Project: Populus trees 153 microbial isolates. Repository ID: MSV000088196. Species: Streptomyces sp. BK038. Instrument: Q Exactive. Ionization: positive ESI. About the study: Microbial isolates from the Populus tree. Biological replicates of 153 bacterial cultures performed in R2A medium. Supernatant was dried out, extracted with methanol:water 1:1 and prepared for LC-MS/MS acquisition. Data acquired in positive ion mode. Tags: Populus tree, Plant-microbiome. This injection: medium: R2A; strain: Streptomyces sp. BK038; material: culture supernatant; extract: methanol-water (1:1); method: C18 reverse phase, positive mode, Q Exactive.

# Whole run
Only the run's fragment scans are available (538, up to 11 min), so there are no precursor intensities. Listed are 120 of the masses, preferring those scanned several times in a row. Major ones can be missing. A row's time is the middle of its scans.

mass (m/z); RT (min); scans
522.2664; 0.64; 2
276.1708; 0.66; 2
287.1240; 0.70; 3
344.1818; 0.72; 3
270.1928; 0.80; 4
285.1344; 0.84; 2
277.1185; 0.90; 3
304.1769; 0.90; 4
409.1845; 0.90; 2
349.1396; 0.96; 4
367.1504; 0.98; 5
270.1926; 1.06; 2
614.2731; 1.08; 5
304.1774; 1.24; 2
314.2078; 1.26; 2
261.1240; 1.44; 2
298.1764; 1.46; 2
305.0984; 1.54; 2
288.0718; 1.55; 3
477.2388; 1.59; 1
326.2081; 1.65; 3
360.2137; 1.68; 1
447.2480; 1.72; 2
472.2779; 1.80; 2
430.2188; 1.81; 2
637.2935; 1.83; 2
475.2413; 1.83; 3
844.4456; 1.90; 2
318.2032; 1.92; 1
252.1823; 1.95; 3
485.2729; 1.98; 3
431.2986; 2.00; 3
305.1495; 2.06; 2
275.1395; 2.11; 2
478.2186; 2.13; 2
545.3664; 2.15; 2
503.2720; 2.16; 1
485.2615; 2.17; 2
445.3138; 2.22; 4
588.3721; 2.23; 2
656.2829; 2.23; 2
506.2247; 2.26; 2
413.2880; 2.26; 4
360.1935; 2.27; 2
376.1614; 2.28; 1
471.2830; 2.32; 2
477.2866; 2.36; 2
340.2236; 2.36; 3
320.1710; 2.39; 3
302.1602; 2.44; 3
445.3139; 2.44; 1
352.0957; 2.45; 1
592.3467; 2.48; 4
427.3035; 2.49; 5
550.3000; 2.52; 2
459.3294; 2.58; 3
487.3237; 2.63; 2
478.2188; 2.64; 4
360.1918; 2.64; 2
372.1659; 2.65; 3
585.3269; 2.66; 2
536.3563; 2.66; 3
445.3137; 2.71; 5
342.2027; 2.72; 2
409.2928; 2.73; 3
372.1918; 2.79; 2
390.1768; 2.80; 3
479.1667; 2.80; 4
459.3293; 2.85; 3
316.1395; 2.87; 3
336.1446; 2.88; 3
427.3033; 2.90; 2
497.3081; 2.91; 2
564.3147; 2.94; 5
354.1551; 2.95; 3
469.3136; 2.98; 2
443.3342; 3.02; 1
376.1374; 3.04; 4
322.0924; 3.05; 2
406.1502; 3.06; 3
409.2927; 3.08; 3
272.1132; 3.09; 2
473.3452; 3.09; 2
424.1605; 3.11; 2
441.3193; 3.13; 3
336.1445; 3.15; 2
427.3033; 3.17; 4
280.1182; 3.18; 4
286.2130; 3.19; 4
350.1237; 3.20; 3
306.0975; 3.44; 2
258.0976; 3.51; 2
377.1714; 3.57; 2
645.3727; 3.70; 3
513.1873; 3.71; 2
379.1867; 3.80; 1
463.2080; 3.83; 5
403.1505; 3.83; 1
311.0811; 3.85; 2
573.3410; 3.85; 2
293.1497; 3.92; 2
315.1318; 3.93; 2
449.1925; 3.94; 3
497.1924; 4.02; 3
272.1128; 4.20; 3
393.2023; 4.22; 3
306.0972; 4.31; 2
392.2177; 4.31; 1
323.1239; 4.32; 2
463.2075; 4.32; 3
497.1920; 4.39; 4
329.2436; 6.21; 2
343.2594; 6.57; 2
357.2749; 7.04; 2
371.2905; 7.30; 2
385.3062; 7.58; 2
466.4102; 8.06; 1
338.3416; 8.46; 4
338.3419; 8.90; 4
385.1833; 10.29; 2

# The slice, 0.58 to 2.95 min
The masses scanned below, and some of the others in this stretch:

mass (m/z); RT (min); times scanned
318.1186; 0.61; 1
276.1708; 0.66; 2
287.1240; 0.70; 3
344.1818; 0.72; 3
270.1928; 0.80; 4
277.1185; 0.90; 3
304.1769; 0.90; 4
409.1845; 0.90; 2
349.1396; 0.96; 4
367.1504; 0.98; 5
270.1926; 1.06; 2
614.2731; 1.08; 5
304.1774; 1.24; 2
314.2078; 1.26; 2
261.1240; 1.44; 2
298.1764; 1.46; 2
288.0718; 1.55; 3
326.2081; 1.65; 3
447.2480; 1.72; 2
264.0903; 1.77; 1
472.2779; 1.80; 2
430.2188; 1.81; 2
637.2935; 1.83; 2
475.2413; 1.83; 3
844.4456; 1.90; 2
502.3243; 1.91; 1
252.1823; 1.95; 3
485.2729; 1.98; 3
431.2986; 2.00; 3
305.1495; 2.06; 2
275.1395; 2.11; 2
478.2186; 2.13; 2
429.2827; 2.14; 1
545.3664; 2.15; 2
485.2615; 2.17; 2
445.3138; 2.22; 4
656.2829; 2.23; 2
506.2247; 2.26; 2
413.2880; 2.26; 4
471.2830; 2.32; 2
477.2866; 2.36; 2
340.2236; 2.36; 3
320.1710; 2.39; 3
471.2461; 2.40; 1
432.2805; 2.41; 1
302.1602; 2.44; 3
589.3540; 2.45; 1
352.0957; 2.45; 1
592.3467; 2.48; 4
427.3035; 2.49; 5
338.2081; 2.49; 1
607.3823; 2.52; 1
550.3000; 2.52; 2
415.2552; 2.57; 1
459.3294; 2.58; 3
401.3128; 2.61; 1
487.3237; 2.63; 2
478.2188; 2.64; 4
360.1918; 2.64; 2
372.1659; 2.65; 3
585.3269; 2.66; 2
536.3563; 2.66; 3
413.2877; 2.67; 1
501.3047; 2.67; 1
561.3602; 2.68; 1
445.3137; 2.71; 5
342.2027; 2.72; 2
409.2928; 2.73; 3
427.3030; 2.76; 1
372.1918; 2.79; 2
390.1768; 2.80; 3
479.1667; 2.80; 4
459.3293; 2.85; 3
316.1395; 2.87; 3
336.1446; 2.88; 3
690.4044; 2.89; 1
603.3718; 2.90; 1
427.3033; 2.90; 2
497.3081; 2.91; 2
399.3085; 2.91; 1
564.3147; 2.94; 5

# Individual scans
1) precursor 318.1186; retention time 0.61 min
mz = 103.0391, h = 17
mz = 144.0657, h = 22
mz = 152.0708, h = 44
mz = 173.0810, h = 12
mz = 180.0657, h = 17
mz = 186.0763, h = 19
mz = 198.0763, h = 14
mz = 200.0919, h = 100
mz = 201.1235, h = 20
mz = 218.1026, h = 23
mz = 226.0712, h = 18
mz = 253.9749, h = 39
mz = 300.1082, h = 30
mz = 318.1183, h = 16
Ion formula C13H20NO8+; adduct and structure open. Estimated probability 0.99.
Peaks:
  103.0391 C4H7O3+
  144.0657 C6H10NO3+ (loss of C7H10O5)
  152.0708 C8H10NO2+ (loss of C5H10O6)
  173.0810 C8H13O4+ (loss of C5H7NO4)
  180.0657 C9H10NO3+ (loss of C4H10O5)
  186.0763 C8H12NO4+ (loss of C5H8O4)
  198.0763 C9H12NO4+ (loss of C4H8O4)
  200.0919 C9H14NO4+ (loss of C4H6O4)
  218.1026 C9H16NO5+ (loss of C4H4O3)
  226.0712 C10H12NO5+ (loss of C3H8O3)
  300.1082 C13H18NO7+ (loss of H2O)
  318.1183 C13H20NO8+ (precursor)

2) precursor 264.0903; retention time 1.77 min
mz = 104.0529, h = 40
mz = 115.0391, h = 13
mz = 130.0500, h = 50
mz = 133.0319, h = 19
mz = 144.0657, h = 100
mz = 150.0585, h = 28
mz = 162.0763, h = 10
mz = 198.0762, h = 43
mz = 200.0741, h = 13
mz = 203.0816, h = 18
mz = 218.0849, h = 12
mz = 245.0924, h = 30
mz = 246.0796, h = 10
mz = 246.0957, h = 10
Ion C10H18NO5S+, likely [M+H]+ of C10H17NO5S; structure open. Estimated probability 0.99. Likely class: Carboxylic acids and derivatives.
Peaks:
  104.0529 C4H10NS+ (loss of C6H8O5)
  115.0391 C5H7O3+ (loss of C5H11NO2S)
  130.0500 C5H8NO3+ (loss of C5H10O2S)
  133.0319 C5H9O2S+ (loss of C5H9NO3)
  144.0657 C6H10NO3+ (loss of C4H8O2S)
  150.0585 C5H12NO2S+ (loss of C5H6O3)
  162.0763 C6H12NO4+ (loss of C4H6OS)
  198.0762 C9H12NO4+
  200.0741 C9H14NO2S+ (loss of CH2O2 + H2O)
  218.0849 C9H16NO3S+ (loss of CH2O2)
  246.0796 C10H16NO4S+ (loss of H2O)

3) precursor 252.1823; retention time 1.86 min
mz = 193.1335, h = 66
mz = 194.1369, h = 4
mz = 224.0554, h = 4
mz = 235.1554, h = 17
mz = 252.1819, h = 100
Ion C12H22N5O+, likely [M+H]+ of C12H21N5O; structure open. Estimated probability 0.98.
Peaks:
  193.1335 C11H17N2O+ (loss of CH5N3)
  235.1554 C12H19N4O+ (loss of NH3)
  252.1819 C12H22N5O+ (precursor)
Candidates for C12H21N5O [M+H]+, with the chance of each:
  Arglecin, CC(C)Cc1ncc(CCCNC(=N)N)[nH]c1=O: 21%
  CC(C)C1C(=O)C(CCCNC(=N)N)=NC=C1N: 8%
  C=C1NC(CCCN=C(N)N)C(=O)N2CCCC12 (in silico): 3%
  none of these: 68%

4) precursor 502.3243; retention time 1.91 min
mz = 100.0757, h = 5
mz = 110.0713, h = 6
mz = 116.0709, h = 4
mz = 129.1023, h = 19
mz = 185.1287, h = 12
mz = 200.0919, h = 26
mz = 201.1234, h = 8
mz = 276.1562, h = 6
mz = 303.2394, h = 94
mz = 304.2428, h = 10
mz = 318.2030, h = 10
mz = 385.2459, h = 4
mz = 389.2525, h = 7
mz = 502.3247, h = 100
Ion C23H44N5O7+, likely [M+H]+ of C23H43N5O7; structure open. Estimated probability 0.95.
Peaks:
  100.0757 C5H10NO+
  110.0713 C5H8N3+
  116.0709 C5H10NO2+
  129.1023 C6H13N2O+
  185.1287 C9H17N2O2+
  200.0919 C9H14NO4+
  201.1234 C9H17N2O3+
  276.1562 C11H22N3O5+
  303.2394 C14H31N4O3+ (loss of C9H13NO4)
  318.2030 C14H28N3O5+ (loss of C9H16N2O2)
  385.2459 C18H33N4O5+ (loss of C5H11NO2)
  502.3247 C23H44N5O7+ (precursor)

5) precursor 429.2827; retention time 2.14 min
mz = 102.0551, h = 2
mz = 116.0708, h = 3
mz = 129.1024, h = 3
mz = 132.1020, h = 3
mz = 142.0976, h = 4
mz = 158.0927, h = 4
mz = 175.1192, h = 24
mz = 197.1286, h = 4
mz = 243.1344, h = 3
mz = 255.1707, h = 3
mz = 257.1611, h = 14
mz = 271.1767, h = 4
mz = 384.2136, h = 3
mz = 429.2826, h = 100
Ion C19H37N6O5+, likely [M+H]+ of C19H36N6O5; structure open. Estimated probability 0.93.
Peaks:
  102.0551 C4H8NO2+
  116.0708 C5H10NO2+
  129.1024 C6H13N2O+
  132.1020 C6H14NO2+
  142.0976 C6H12N3O+
  158.0927 C6H12N3O2+
  175.1192 C6H15N4O2+
  197.1286 C10H17N2O2+
  243.1344 C11H19N2O4+ (loss of C8H18N4O)
  255.1707 C13H23N2O3+ (loss of C6H14N4O2)
  257.1611 C11H21N4O3+ (loss of C8H16N2O2)
  271.1767 C12H23N4O3+ (loss of C7H14N2O2)
  429.2826 C19H37N6O5+ (precursor)

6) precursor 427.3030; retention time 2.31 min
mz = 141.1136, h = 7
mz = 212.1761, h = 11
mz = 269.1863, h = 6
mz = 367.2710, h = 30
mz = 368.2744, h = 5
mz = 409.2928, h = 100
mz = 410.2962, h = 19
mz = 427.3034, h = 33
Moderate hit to leupeptin, CC(=O)NC(CC(C)C)C(=O)NC(CC(C)C)C(=O)NC(C=O)CCCN=C(N)N; C20H38N6O4 as [M+H]+. The formula is firmer than the structure. Class: Organic acids and derivatives > Carboxylic acids and derivatives.
Peaks:
  141.1136 C6H13N4+
  212.1761 C11H22N3O+
  269.1863 C14H25N2O3+ (loss of C6H14N4O)
  367.2710 C19H35N4O3+ (loss of CH4N2O)
  409.2928 C20H37N6O3+ (loss of H2O)
  427.3034 C20H39N6O4+ (precursor)

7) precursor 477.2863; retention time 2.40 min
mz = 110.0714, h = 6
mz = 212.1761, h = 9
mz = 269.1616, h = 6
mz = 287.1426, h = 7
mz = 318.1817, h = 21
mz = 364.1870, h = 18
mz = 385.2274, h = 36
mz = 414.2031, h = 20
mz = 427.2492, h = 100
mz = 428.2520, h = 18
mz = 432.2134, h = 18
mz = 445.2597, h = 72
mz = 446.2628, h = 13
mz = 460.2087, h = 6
Precursor loses CH4O to 445.2597. Small ions: 110.0714 C5H8N3+.

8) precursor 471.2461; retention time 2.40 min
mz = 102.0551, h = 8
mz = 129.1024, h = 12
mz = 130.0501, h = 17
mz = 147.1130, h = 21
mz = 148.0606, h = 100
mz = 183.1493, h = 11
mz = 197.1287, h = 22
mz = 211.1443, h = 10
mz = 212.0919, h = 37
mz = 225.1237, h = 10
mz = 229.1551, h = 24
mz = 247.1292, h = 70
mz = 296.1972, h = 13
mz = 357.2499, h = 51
Ion C21H35N4O8+, likely [M+H]+ of C21H34N4O8; structure open. Estimated probability 0.77.
Peaks:
  102.0551 C4H8NO2+
  129.1024 C6H13N2O+
  130.0501 C5H8NO3+
  147.1130 C6H15N2O2+
  148.0606 C5H10NO4+
  183.1493 C10H19N2O+
  197.1287 C10H17N2O2+
  211.1443 C11H19N2O2+
  212.0919 C10H14NO4+
  225.1237 C11H17N2O3+
  229.1551 C11H21N2O3+
  247.1292 C10H19N2O5+
  296.1972 C15H26N3O3+ (loss of C6H9NO5)
  357.2499 C17H33N4O4+ (loss of C4H2O4)

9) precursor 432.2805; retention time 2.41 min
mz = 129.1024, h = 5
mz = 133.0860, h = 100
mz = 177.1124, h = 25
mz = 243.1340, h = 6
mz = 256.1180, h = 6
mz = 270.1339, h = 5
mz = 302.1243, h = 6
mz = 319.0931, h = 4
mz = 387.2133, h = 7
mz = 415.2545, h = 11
Likely Nonaethylene glycol, OCCOCCOCCOCCOCCOCCOCCOCCOCCO or a close isomer (C18H38O10, [M+NH4]+). Estimated probability 0.79. Likely class: Organooxygen compounds.
Peaks:
  133.0860 C6H13O3+
  177.1124 C8H17O4+
  415.2545 C18H39O10+ (loss of NH3)
Candidates for C18H38O10 [M+NH4]+, with the chance of each:
  Nonaethylene glycol, OCCOCCOCCOCCOCCOCCOCCOCCOCCO: 36%
  none of these: 64%

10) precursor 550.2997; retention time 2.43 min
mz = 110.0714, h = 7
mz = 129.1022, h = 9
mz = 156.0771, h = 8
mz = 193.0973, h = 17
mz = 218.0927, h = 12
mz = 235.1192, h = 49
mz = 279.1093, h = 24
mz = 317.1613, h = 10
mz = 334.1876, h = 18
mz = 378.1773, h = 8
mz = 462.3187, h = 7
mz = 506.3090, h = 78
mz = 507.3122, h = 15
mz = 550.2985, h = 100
Best ion formula, uncertain: C25H40N7O7+. Estimated probability 0.65.
Peaks:
  110.0714 C5H8N3+
  129.1022 C6H13N2O+
  156.0771 C6H10N3O2+
  193.0973 C10H13N2O2+
  218.0927 C11H12N3O2+
  235.1192 C11H15N4O2+
  279.1093 C12H15N4O4+
  378.1773 C17H24N5O5+ (loss of C8H16N2O2)
  462.3187 C23H40N7O3+ (loss of C2O4)
  506.3090 C24H40N7O5+ (loss of CO2)
  550.2985 C25H40N7O7+ (precursor)

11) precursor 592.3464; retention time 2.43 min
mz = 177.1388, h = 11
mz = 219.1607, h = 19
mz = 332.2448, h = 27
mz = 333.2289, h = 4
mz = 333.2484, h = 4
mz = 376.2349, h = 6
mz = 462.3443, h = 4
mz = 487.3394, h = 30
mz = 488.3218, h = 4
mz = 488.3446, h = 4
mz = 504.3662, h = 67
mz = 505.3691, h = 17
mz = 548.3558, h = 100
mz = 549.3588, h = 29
Best ion formula, uncertain: C28H46N7O7+. This ion alone may not settle the call. Estimated probability 0.57.
Peaks:
  177.1388 C11H17N2+
  219.1607 C12H19N4+
  462.3443 C25H44N5O3+ (loss of C3H2N2O4)
  487.3394 C26H43N6O3+ (loss of C2H3NO4)
  504.3662 C26H46N7O3+ (loss of C2O4)
  548.3558 C27H46N7O5+ (loss of CO2)

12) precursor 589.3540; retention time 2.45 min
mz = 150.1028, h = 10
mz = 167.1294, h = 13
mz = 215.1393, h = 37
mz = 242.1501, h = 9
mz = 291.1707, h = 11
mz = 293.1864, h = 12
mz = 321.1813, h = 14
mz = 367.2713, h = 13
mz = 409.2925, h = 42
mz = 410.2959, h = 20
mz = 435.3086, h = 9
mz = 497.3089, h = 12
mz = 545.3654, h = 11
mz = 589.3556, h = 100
Precursor loses CO2 to 545.3654, C6H12O6 to 409.2925. Small ions: 167.1294 C8H15N4+, 150.1028 C8H12N3+.

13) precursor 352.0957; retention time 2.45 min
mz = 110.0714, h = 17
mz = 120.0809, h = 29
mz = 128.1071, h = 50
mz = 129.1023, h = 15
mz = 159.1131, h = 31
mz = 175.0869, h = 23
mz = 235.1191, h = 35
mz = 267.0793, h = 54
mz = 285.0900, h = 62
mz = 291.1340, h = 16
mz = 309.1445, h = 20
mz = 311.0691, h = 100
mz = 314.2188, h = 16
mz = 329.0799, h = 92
Small ions: 129.1023 C6H13N2O+, 128.1071 C7H14NO+, 120.0809 C8H10N+, 110.0714 C5H8N3+.

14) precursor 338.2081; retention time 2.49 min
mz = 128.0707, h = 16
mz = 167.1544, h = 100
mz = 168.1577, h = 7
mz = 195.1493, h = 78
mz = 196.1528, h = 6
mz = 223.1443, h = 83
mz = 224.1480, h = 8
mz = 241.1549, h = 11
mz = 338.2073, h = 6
Ion C17H28N3O4+, likely [M+H]+ of C17H27N3O4; structure open. Estimated probability 0.89. Likely class: Carboxylic acids and derivatives.
Peaks:
  128.0707 C6H10NO2+
  167.1544 C10H19N2+ (loss of C7H9NO4)
  195.1493 C11H19N2O+ (loss of C6H9NO3)
  223.1443 C12H19N2O2+ (loss of C5H9NO2)
  241.1549 C12H21N2O3+ (loss of C5H7NO)
  338.2073 C17H28N3O4+ (precursor)

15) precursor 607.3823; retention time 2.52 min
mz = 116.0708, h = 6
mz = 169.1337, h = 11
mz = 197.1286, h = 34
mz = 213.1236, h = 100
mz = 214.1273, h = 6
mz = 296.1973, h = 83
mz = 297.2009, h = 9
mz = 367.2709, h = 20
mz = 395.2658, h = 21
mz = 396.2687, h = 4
Tentatively CC(C)C(NC(=O)C1CCCN1)C(=O)NC(C(=O)NC(C(=O)N1CCCC1C(=O)N1CCCC1C(=O)O)C(C)C)C(C)C or a related isomer (C30H50N6O7, [M+H]+). Estimated probability 0.65. Likely class: Polypeptides.
Peaks:
  116.0708 C5H10NO2+
  169.1337 C9H17N2O+
  197.1286 C10H17N2O2+
  213.1236 C10H17N2O3+
  296.1973 C15H26N3O3+
  395.2658 C20H35N4O4+

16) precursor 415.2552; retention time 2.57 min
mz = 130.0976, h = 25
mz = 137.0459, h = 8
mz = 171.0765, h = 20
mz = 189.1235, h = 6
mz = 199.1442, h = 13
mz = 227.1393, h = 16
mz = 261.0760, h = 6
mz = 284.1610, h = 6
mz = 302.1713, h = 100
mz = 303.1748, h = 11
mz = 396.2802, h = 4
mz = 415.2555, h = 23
Ion C19H35N4O6+, likely [M+H]+ of C19H34N4O6; structure open. Estimated probability 0.88.
Peaks:
  130.0976 C5H12N3O+
  137.0459 C5H5N4O+
  171.0765 C7H11N2O3+
  189.1235 C8H17N2O3+
  199.1442 C10H19N2O2+
  227.1393 C11H19N2O3+ (loss of C8H16N2O3)
  284.1610 C13H22N3O4+ (loss of C6H13NO2)
  302.1713 C13H24N3O5+ (loss of C6H11NO)
  415.2555 C19H35N4O6+ (precursor)

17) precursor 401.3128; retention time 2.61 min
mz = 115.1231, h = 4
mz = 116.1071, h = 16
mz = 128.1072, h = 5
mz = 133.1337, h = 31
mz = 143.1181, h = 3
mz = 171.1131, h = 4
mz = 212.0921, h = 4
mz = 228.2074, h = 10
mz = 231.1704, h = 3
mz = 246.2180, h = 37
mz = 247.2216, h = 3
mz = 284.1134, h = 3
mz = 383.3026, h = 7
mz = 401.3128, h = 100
Ion C20H41N4O4+, likely [M+H]+ of C20H40N4O4; structure open. Estimated probability 0.96. Likely class: Carboxylic acids and derivatives.
Peaks:
  115.1231 C6H15N2+
  116.1071 C6H14NO+
  128.1072 C7H14NO+
  133.1337 C6H17N2O+
  143.1181 C7H15N2O+
  171.1131 C8H15N2O2+
  212.0921 C10H14NO4+
  228.2074 C12H26N3O+ (loss of C8H15NO3)
  231.1704 C11H23N2O3+ (loss of C9H18N2O)
  246.2180 C12H28N3O2+ (loss of C8H13NO2)
  383.3026 C20H39N4O3+ (loss of H2O)
  401.3128 C20H41N4O4+ (precursor)

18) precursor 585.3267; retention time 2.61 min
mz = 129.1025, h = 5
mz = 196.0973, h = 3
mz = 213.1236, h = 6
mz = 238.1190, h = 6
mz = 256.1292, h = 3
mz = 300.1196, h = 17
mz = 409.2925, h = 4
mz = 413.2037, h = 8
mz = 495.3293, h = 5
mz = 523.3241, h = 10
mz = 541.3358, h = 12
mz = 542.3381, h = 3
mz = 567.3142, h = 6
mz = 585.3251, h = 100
Precursor loses CO2 to 541.3358. Small ions: 129.1025 C6H13N2O+.

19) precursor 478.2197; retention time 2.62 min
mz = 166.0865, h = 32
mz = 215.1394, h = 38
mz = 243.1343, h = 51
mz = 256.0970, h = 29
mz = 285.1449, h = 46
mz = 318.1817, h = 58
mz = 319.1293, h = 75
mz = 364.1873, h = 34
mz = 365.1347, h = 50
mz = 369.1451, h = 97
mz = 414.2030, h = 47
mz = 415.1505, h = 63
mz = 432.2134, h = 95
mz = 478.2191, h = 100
Ion C23H32N3O8+, likely [M+H]+ of C23H31N3O8; structure open. Estimated probability 0.95.
Peaks:
  166.0865 C9H12NO2+
  215.1394 C10H19N2O3+
  243.1343 C11H19N2O4+
  256.0970 C15H14NO3+
  285.1449 C13H21N2O5+ (loss of C10H11NO3)
  318.1817 C17H24N3O3+ (loss of C6H8O5)
  319.1293 C16H19N2O5+ (loss of C7H13NO3)
  364.1873 C18H26N3O5+ (loss of C5H6O3)
  365.1347 C17H21N2O7+ (loss of C6H11NO)
  369.1451 C20H21N2O5+
  414.2030 C22H28N3O5+ (loss of CH2O2 + H2O)
  415.1505 C21H23N2O7+
  432.2134 C22H30N3O6+ (loss of CH2O2)
  478.2191 C23H32N3O8+ (precursor)

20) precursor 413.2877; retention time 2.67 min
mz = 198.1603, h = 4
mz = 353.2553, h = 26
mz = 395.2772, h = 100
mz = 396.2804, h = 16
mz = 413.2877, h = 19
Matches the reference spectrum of Leupeptin analogue LVR (or VLR). Formula C19H36N6O4, ion [M+H]+, structure CC(=O)NC(CC(C)C)C(=O)NC(C(=O)NC(C=O)CCCN=C(N)N)C(C)C. Regioisomers cannot be ruled out by MS2. Class: Organic acids and derivatives > Carboxylic acids and derivatives.
Peaks:
  198.1603 C10H20N3O+
  353.2553 C18H33N4O3+ (loss of CH4N2O)
  395.2772 C19H35N6O3+ (loss of H2O)
  413.2877 C19H37N6O4+ (precursor)

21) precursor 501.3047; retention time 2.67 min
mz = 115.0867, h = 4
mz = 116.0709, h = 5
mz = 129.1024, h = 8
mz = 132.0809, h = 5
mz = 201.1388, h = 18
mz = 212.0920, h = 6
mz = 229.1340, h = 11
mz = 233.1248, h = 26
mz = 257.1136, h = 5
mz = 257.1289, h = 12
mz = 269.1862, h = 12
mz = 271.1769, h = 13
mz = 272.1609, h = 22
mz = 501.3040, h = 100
Ion C22H41N6O7+, likely [M+H]+ of C22H40N6O7; structure open. A better scan would help confirm this. Estimated probability 0.70.
Peaks:
  115.0867 C5H11N2O+
  116.0709 C5H10NO2+
  129.1024 C6H13N2O+
  132.0809 C9H10N+
  201.1388 C13H17N2+
  212.0920 C10H14NO4+
  229.1340 C14H17N2O+
  233.1248 C8H17N4O4+
  257.1289 C15H17N2O2+
  269.1862 C14H25N2O3+
  271.1769 C12H23N4O3+
  272.1609 C12H22N3O4+
  501.3040 C22H41N6O7+ (precursor)

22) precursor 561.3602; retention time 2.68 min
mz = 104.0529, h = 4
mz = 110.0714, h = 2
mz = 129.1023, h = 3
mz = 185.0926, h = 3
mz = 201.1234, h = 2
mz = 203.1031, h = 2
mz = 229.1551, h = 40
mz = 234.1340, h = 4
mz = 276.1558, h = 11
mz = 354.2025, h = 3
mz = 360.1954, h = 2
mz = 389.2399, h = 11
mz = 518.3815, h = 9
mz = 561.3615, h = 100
Ion C25H49N6O8+, likely [M+H]+ of C25H48N6O8; structure open. A better scan would help confirm this. Estimated probability 0.77.
Peaks:
  110.0714 C5H8N3+
  129.1023 C6H13N2O+
  185.0926 C8H13N2O3+
  201.1234 C9H17N2O3+
  203.1031 C8H15N2O4+
  229.1551 C11H21N2O3+
  234.1340 C10H20NO5+
  276.1558 C11H22N3O5+
  354.2025 C17H28N3O5+
  389.2399 C17H33N4O6+ (loss of C8H16N2O2)
  561.3615 C25H49N6O8+ (precursor)

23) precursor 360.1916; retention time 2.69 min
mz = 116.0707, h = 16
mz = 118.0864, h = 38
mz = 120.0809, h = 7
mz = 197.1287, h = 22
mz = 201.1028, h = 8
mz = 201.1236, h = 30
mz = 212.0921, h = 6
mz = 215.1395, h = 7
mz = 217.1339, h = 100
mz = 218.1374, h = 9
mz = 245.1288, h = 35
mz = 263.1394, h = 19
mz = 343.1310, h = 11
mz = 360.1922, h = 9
Tentatively Pro-Phe-Pro, O=C(NC(Cc1ccccc1)C(=O)N1CCCC1C(=O)O)C1CCCN1 or a related isomer (C19H25N3O4, [M+H]+). Estimated probability 0.51. Likely class: Polypeptides.
Peaks:
  116.0707 C5H10NO2+
  118.0864 C5H12NO2+
  120.0809 C8H10N+
  197.1287 C10H17N2O2+ (loss of C9H9NO2)
  201.1028 C12H13N2O+ (loss of C7H13NO3)
  201.1236 C9H17N2O3+ (loss of C10H9NO)
  212.0921 C10H14NO4+ (loss of C9H12N2)
  215.1395 C10H19N2O3+ (loss of C9H7NO)
  217.1339 C13H17N2O+ (loss of C6H9NO3)
  245.1288 C14H17N2O2+ (loss of C5H9NO2)
  263.1394 C14H19N2O3+ (loss of C5H7NO)
  360.1922 C19H26N3O4+ (precursor)
Candidates for C19H25N3O4 [M+H]+, with the chance of each:
  Pro-Phe-Pro, O=C(NC(Cc1ccccc1)C(=O)N1CCCC1C(=O)O)C1CCCN1: 28%
  Phe-Pro-Pro, NC(Cc1ccccc1)C(=O)N1CCCC1C(=O)N1CCCC1C(=O)O: 22%
  none of these: 50%

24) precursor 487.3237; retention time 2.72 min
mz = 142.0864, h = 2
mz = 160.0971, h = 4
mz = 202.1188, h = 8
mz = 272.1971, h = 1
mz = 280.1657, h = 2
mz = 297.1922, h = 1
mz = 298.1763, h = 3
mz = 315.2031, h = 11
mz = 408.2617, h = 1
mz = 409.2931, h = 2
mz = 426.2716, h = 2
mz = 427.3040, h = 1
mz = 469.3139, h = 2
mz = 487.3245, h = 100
Ion C22H43N6O6+, likely [M+H]+ of C22H42N6O6; structure open. Estimated probability 0.80.
Peaks:
  142.0864 C7H12NO2+
  160.0971 C7H14NO3+
  202.1188 C8H16N3O3+
  272.1971 C13H26N3O3+
  280.1657 C14H22N3O3+
  297.1922 C14H25N4O3+ (loss of C8H18N2O3)
  298.1763 C14H24N3O4+ (loss of C8H19N3O2)
  315.2031 C14H27N4O4+ (loss of C8H16N2O2)
  408.2617 C20H34N5O4+
  409.2931 C20H37N6O3+ (loss of C2H6O3)
  426.2716 C20H36N5O5+ (loss of C2H7NO)
  427.3040 C20H39N6O4+ (loss of C2H4O2)
  469.3139 C22H41N6O5+ (loss of H2O)
  487.3245 C22H43N6O6+ (precursor)

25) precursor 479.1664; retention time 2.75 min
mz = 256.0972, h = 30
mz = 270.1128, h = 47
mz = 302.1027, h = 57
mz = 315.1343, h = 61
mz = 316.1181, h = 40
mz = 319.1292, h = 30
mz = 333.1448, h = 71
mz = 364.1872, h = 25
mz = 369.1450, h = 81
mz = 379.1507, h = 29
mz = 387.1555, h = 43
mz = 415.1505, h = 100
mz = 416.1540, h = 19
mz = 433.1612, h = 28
Ion C22H27N2O10+, likely [M+H]+ of C22H26N2O10; structure open. Estimated probability 0.87.
Peaks:
  256.0972 C15H14NO3+
  270.1128 C16H16NO3+
  302.1027 C16H16NO5+ (loss of C6H11NO5)
  315.1343 C17H19N2O4+ (loss of C5H8O6)
  316.1181 C17H18NO5+ (loss of C5H9NO5)
  319.1292 C16H19N2O5+ (loss of C6H8O5)
  333.1448 C17H21N2O5+ (loss of C5H6O5)
  369.1450 C20H21N2O5+ (loss of C2H6O5)
  379.1507 C18H23N2O7+ (loss of C4H4O3)
  387.1555 C20H23N2O6+ (loss of C2H4O4)
  415.1505 C21H23N2O7+ (loss of CH2O2 + H2O)
  433.1612 C21H25N2O8+ (loss of CH2O2)

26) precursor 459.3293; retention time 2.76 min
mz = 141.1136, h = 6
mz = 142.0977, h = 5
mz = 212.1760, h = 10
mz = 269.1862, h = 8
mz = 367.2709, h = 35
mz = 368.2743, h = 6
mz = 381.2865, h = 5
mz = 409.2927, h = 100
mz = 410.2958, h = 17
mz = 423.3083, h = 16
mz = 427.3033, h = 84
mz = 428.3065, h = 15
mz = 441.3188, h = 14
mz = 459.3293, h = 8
Precursor loses H2O to 441.3188, CH4O to 427.3033, 2 H2O to 423.3083. Small ions: 141.1136 C6H13N4+. Candidate ion formulas, none certain: C21H43N6O5+ 0.21.

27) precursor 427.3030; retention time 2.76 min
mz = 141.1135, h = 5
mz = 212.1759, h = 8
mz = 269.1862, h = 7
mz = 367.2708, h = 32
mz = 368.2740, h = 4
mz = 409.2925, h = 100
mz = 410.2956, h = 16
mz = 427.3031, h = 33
Tentative: leupeptin (C20H38N6O4, [M+H]+), C(=O)(NC(C=O)CCCN=C(N)N)C(CC(C)C)NC(=O)C(CC(C)C)NC(C)=O, or a close isomer. (Carboxylic acids and derivatives).
Peaks:
  141.1135 C6H13N4+
  212.1759 C11H22N3O+
  269.1862 C14H25N2O3+ (loss of C6H14N4O)
  367.2708 C19H35N4O3+ (loss of CH4N2O)
  409.2925 C20H37N6O3+ (loss of H2O)
  427.3031 C20H39N6O4+ (precursor)

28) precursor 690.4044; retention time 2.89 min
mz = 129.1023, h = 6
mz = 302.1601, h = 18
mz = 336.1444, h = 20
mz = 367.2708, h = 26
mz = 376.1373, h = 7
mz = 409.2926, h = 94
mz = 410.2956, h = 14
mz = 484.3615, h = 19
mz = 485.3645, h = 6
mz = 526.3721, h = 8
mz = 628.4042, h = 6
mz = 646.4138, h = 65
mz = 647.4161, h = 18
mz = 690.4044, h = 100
Precursor loses CO2 to 646.4138. Small ions: 129.1023 C6H13N2O+. Candidate ion formulas, none certain: C38H60NO8S+ 0.11.

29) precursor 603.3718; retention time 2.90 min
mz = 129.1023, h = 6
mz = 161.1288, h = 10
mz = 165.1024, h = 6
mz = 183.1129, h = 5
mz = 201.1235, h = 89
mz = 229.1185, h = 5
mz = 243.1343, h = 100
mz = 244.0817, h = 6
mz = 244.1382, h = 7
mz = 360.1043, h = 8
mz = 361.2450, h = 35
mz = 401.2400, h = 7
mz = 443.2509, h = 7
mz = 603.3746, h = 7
Likely CC(=O)NCCCCCN(O)C(=O)CCC(=O)NCCCCCN(O)C(=O)CCC(=O)NCCCCCN(O)C(C)=O or a close isomer (C27H50N6O9, [M+H]+). Estimated probability 0.71. Likely class: Fatty Acyls.
Peaks:
  129.1023 C6H13N2O+
  161.1288 C7H17N2O2+
  165.1024 C9H13N2O+
  183.1129 C9H15N2O2+
  201.1235 C9H17N2O3+
  229.1185 C10H17N2O4+
  243.1343 C11H19N2O4+
  244.0817 C10H14NO6+
  360.1043 C13H18N3O9+
  361.2450 C16H33N4O5+
  401.2400 C18H33N4O6+
  443.2509 C20H35N4O7+ (loss of C7H16N2O2)
  603.3746 C27H51N6O9+ (precursor)
Candidates for C27H50N6O9 [M+H]+, with the chance of each:
  CC(=O)NCCCCCN(O)C(=O)CCC(=O)NCCCCCN(O)C(=O)CCC(=O)NCCCCCN(O)C(C)=O: 18%
  none of these: 82%

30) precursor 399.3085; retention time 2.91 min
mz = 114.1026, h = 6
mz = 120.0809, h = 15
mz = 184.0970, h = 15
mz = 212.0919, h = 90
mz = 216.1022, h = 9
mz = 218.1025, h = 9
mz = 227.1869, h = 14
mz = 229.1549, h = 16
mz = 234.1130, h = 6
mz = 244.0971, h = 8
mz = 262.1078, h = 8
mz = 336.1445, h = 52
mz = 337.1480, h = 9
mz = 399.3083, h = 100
Small ions: 120.0809 C8H10N+, 114.1026 C5H12N3+.

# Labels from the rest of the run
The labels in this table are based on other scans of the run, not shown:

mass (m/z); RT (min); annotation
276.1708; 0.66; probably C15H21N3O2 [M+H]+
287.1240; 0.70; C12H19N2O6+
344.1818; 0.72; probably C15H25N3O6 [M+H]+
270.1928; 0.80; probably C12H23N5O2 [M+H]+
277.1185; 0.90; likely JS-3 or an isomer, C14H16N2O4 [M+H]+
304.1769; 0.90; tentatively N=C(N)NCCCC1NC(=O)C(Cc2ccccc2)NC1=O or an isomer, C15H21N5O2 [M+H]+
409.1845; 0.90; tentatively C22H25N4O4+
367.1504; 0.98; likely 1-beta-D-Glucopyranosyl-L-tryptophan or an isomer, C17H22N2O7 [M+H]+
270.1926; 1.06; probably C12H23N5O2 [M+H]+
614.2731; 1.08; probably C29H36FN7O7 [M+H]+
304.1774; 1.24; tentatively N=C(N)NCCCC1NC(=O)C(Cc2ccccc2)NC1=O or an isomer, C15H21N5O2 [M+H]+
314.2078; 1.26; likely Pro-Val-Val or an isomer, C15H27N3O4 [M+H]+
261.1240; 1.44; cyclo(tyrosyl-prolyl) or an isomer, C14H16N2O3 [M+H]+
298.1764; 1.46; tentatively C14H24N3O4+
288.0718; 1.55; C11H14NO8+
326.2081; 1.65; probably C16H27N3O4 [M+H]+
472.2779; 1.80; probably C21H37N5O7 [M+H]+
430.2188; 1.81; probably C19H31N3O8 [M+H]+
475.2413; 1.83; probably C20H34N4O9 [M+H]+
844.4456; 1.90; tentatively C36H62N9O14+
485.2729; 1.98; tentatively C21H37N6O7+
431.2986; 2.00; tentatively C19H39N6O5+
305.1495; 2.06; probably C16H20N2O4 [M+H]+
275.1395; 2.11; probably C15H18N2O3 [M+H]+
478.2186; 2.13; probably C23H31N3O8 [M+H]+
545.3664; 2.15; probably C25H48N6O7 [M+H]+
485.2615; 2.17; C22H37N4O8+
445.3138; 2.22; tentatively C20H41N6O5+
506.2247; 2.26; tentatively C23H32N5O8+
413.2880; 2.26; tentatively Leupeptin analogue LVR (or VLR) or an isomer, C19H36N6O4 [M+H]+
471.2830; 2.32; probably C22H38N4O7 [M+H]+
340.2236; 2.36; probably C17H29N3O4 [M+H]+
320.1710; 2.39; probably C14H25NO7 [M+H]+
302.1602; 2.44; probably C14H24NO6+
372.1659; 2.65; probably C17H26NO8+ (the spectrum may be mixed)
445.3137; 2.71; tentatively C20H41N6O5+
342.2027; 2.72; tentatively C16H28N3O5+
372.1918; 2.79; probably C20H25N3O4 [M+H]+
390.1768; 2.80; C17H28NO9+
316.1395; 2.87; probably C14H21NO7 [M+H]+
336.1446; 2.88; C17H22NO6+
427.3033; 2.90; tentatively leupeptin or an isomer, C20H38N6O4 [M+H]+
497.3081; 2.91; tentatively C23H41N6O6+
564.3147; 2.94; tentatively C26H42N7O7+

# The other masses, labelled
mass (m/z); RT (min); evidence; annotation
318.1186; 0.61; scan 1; C13H20NO8+
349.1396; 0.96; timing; probably [M+H-H2O]+ of the molecule that gives 367.1504 (likely 1-beta-D-Glucopyranosyl-L-tryptophan or an isomer)
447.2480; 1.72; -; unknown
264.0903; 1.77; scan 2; probably C10H17NO5S [M+H]+
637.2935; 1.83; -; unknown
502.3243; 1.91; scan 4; probably C23H43N5O7 [M+H]+
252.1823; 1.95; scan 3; probably C12H21N5O [M+H]+
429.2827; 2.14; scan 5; probably C19H36N6O5 [M+H]+
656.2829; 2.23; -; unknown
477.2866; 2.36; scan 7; unknown
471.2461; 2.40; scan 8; probably C21H34N4O8 [M+H]+
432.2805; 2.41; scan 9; likely Nonaethylene glycol or an isomer, C18H38O10 [M+NH4]+, usually a lab contaminant
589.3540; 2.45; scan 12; unknown
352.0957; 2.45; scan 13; unknown
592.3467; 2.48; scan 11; tentatively C28H46N7O7+
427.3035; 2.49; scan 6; tentatively leupeptin or an isomer, C20H38N6O4 [M+H]+
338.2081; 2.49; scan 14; probably C17H27N3O4 [M+H]+
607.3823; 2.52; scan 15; tentatively CC(C)C(NC(=O)C1CCCN1)C(=O)NC(C(=O)NC(C(=O)N1CCCC1C(=O)N1CCCC1C(=O)O)C(C)C)C(C)C or an isomer, C30H50N6O7 [M+H]+
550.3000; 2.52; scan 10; tentatively C25H40N7O7+
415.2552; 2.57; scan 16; probably C19H34N4O6 [M+H]+
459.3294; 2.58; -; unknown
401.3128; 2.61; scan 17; probably C20H40N4O4 [M+H]+
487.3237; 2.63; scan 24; probably C22H42N6O6 [M+H]+
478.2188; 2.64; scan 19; probably C23H31N3O8 [M+H]+
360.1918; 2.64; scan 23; tentatively Pro-Phe-Pro or an isomer, C19H25N3O4 [M+H]+
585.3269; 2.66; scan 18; unknown
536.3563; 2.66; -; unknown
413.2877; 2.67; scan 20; putatively Leupeptin analogue LVR (or VLR) or an isomer, C19H36N6O4 [M+H]+
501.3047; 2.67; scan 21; probably C22H40N6O7 [M+H]+
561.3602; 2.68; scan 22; probably C25H48N6O8 [M+H]+
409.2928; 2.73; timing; probably [M+H-H2O]+ of the molecule that gives 427.3030 (tentatively leupeptin or an isomer)
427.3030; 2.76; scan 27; tentatively leupeptin or an isomer, C20H38N6O4 [M+H]+
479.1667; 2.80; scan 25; probably C22H26N2O10 [M+H]+
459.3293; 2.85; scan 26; unknown
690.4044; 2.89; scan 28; unknown
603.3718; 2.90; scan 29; likely CC(=O)NCCCCCN(O)C(=O)CCC(=O)NCCCCCN(O)C(=O)CCC(=O)NCCCCCN(O)C(C)=O or an isomer, C27H50N6O9 [M+H]+
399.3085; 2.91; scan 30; unknown

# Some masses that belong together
- At 0.98 min, 2 masses probably come from one molecule, likely 1-beta-D-Glucopyranosyl-L-tryptophan or an isomer (C17H22N2O7): 367.1504 [M+H]+ and 349.1396 [M+H-H2O]+.
- At 2.76 min, 2 masses probably come from one molecule, tentatively leupeptin or an isomer (C20H38N6O4): 427.3030 [M+H]+ and 409.2928 [M+H-H2O]+.